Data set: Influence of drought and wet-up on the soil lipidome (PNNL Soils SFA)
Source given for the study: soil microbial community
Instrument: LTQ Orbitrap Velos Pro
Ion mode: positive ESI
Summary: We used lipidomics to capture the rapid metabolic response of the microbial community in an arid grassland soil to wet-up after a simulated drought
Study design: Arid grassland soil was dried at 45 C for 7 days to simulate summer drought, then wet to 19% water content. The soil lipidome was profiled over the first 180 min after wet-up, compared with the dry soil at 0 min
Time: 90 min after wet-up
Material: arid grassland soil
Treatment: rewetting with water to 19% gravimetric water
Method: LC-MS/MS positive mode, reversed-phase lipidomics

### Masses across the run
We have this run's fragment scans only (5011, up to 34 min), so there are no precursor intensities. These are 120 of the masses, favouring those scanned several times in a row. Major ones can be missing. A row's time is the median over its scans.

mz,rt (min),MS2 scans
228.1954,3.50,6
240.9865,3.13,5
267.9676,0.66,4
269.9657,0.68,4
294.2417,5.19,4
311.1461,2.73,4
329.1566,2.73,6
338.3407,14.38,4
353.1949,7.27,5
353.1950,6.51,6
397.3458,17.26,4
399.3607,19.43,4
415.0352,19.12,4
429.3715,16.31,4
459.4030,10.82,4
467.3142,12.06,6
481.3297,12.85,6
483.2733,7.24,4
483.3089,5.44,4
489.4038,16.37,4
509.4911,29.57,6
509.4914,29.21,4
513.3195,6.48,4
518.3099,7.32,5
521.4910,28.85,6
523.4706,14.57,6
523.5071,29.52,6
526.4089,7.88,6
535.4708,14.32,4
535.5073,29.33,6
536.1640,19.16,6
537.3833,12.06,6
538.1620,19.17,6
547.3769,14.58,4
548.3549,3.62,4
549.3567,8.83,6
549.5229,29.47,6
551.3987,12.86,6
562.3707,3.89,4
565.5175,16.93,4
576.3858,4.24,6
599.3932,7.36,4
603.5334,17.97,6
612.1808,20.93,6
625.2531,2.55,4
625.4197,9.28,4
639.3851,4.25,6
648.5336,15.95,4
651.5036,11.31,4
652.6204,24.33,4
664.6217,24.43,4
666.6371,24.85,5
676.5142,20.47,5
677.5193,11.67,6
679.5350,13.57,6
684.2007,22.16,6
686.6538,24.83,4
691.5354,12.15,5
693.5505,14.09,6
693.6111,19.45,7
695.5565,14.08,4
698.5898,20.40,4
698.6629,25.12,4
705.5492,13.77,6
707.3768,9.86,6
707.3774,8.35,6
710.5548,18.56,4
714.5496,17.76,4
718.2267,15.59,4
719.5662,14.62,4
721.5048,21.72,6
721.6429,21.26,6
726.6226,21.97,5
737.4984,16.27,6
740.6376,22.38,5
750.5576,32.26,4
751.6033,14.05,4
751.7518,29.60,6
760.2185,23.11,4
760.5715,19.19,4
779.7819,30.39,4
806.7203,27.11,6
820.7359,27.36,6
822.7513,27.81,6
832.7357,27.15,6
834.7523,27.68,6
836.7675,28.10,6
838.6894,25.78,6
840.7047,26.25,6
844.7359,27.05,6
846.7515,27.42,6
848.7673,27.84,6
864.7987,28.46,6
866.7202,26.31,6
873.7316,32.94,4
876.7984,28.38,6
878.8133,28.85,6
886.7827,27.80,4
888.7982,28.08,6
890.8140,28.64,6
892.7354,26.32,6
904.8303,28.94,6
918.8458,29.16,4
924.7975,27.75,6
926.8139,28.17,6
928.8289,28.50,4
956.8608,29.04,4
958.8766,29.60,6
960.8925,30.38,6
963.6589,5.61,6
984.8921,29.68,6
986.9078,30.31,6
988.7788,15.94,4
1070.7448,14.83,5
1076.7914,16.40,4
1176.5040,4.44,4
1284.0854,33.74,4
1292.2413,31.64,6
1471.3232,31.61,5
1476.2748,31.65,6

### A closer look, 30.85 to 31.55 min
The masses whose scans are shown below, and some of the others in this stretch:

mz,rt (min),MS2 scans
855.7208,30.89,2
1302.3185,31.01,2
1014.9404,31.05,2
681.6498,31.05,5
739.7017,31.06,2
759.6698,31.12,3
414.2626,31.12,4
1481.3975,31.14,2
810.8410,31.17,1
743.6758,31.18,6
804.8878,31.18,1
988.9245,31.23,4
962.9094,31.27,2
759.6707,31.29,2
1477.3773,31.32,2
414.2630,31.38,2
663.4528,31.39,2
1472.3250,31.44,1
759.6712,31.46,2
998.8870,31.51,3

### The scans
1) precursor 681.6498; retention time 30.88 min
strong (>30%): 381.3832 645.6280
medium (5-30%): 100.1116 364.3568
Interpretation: Losses from the precursor: 2 H2O to 645.6280. Assigned product ions: 645.6280 C42H81N2O2+, 381.3832 C24H49N2O+, 364.3568 C24H46NO+. [M+H]+ of C42H84N2O4; a weak lead is CCCCCCC(O)CCCCCCCCCCC(=O)NCCCCCCNC(=O)CCCCCCCCCCC(O)CCCCCC or something close to it. Likely class: Fatty Acyls.

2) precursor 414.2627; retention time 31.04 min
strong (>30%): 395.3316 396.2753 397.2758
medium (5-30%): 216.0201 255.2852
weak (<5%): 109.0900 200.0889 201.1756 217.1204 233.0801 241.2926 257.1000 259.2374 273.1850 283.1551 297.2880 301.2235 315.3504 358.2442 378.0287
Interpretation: Ion formula C25H36NO4+; adduct and structure open. This scan alone may not settle the call. Much of the strong signal is not assigned to this ion.

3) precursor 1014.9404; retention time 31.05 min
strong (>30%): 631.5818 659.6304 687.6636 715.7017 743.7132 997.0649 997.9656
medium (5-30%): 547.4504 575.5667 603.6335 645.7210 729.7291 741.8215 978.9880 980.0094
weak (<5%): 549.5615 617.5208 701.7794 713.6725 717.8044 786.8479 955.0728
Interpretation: Fragments: 741.8215 C53H105+, 687.6636 C46H87O3+, 659.6304 C44H83O3+. Ion formula probably C65H124NO6+.

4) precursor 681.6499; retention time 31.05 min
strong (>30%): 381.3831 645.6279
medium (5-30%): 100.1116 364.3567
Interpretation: Losses from the precursor: 2 H2O to 645.6279. Assigned ions: 645.6279 C42H81N2O2+, 381.3831 C24H49N2O+. [M+H]+ of C42H84N2O4; a weak lead is CCCCCCC(O)CCCCCCCCCCC(=O)NCCCCCCNC(=O)CCCCCCCCCCC(O)CCCCCC or something close to it. Likely class: Fatty Acyls.

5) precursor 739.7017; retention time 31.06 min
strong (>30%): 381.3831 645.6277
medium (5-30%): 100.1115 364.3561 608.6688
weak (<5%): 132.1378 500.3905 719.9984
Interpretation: Small ions: 100.1115 C6H14N+. Ranked ion formulas (unconfirmed): C44H91N4O4+, score 0.14. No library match.

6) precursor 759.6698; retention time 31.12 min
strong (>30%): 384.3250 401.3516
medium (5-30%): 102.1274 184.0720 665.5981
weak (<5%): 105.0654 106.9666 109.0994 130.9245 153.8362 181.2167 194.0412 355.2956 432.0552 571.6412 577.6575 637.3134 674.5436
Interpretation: Small ions: 102.1274 C6H16N+. Ranked ion formulas (unconfirmed): C46H87N4O4+, score 0.12. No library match.

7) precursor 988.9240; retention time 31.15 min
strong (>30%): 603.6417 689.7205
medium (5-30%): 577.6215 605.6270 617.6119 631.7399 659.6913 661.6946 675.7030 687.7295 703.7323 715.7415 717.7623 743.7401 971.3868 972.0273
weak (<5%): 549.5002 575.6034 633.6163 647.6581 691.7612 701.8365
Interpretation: Fragment formulas: 703.7323 C48H95O2+, 633.6163 C42H81O3+, 603.6417 C42H83O+. Ion formula probably C63H122NO6+.

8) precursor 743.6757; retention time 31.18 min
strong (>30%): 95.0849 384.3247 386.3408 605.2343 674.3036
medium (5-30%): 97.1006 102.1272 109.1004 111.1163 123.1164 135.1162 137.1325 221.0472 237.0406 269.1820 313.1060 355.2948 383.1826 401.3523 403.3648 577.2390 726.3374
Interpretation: Ion formula probably C49H88N2NaO+. This scan alone may not settle the call.

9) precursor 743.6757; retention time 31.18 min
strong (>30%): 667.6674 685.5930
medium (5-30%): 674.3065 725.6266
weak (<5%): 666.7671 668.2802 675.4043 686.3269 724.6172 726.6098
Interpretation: Ion formula probably C49H88N2NaO+. This scan alone may not settle the call.

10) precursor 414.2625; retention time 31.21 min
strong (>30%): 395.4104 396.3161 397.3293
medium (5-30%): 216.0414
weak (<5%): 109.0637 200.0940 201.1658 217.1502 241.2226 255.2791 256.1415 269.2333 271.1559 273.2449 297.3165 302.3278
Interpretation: Ion formula C25H36NO4+; adduct and structure open. This scan alone may not settle the call. Much of the strong signal is not assigned to this ion.

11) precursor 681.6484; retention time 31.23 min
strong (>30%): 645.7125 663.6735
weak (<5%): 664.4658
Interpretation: Ion formula C42H85N2O4+; adduct and structure open. This scan alone may not settle the call. Much of the strong signal is not assigned to this ion.

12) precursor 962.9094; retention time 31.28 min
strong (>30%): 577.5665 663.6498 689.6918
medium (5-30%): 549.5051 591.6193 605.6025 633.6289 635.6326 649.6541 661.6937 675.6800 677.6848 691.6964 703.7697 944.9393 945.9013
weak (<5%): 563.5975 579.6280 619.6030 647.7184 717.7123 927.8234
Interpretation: Assigned product ions: 703.7697 C49H99O+, 635.6326 C42H83O3+. Ion formula probably C61H120NO6+.

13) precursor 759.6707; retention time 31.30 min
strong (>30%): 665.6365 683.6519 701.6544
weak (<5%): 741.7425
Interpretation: Ranked ion formulas (unconfirmed): C44H92N2O5P+, score 0.21. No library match.

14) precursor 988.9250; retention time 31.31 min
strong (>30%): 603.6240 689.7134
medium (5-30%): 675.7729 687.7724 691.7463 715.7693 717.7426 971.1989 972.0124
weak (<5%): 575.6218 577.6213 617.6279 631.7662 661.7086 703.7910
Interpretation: Peaks explained: 715.7693 C50H99O+, 689.7134 C47H93O2+, 687.7724 C49H99+, 675.7729 C48H99+. Ion C63H122NO6+, likely [M+NH4]+ of C63H118O6; structure open. Likely class: Glycerolipids.

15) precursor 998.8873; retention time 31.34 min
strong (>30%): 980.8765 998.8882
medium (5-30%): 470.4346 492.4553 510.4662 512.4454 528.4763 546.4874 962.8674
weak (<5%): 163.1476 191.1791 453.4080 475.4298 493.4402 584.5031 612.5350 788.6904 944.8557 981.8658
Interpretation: Losses from the precursor: H2O to 980.8765, 2 H2O to 962.8674. Formula: undetermined. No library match.

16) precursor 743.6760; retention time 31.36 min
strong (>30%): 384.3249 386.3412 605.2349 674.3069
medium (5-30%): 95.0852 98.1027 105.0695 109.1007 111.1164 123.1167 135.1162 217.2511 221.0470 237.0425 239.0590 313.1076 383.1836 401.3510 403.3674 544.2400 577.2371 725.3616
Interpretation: Small ions: 123.1167 C9H15+, 111.1164 C8H15+, 109.1007 C8H13+, 105.0695 C8H9+, 95.0852 C7H11+. Formula: undetermined. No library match.

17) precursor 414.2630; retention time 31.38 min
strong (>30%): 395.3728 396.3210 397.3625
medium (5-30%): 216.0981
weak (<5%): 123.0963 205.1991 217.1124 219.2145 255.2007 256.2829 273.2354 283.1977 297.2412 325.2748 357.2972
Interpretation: Ion formula C25H36NO4+; adduct and structure open. This scan alone may not settle the call. Much of the strong signal is not assigned to this ion.

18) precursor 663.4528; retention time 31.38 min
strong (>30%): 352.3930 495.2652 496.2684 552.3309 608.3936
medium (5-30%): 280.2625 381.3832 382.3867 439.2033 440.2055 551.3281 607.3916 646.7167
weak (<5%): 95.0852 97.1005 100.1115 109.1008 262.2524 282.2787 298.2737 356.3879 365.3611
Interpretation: Losses from the precursor: C4H8 to 607.3916. Ion formula C42H64O4P+; adduct and structure open.

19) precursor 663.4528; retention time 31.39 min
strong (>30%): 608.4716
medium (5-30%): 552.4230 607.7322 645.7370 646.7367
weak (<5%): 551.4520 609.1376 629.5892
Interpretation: Ion formula C42H64O4P+; adduct and structure open. This scan alone may not settle the call. Much of the strong signal is not assigned to this ion.

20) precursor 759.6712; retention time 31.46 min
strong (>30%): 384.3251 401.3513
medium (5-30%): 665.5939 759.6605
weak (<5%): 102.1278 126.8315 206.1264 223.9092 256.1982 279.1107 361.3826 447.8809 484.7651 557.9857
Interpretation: Ranked ion formulas (unconfirmed): C44H92N2O5P+, score 0.24. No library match.

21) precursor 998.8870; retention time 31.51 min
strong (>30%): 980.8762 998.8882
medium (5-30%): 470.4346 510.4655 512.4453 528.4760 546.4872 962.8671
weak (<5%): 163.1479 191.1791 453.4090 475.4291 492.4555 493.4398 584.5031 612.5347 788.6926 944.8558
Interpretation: Losses from the precursor: H2O to 980.8762, 2 H2O to 962.8671. Formula: undetermined. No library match.

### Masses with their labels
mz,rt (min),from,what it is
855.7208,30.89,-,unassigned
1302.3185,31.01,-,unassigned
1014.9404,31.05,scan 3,tentatively C65H124NO6+
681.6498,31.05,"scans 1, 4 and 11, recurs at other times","tentatively CCCCCCC(O)CCCCCCCCCCC(=O)NCCCCCCNC(=O)CCCCCCCCCCC(O)CCCCCC or an isomer, C42H84N2O4 [M+H]+, usually a lab contaminant (perhaps background, or a peak's tail)"
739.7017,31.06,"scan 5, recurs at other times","unassigned (perhaps background, or a peak's tail)"
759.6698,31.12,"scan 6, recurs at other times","unassigned (perhaps background, or a peak's tail)"
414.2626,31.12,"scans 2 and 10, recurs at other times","probably C25H36NO4+ (the spectrum may be mixed) (perhaps background, or a peak's tail)"
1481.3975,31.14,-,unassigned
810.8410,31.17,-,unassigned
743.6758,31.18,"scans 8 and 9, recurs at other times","tentatively C49H88N2NaO+ (perhaps background, or a peak's tail)"
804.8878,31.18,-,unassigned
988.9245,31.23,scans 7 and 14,probably C63H118O6 [M+NH4]+
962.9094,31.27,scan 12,tentatively C61H120NO6+
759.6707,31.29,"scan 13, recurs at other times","unassigned (perhaps background, or a peak's tail)"
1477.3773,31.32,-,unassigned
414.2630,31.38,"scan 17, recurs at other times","probably C25H36NO4+ (the spectrum may be mixed) (perhaps background, or a peak's tail)"
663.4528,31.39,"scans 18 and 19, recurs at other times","probably C42H64O4P+ (perhaps background, or a peak's tail)"
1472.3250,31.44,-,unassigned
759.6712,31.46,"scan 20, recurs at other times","unassigned (perhaps background, or a peak's tail)"
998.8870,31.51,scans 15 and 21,unassigned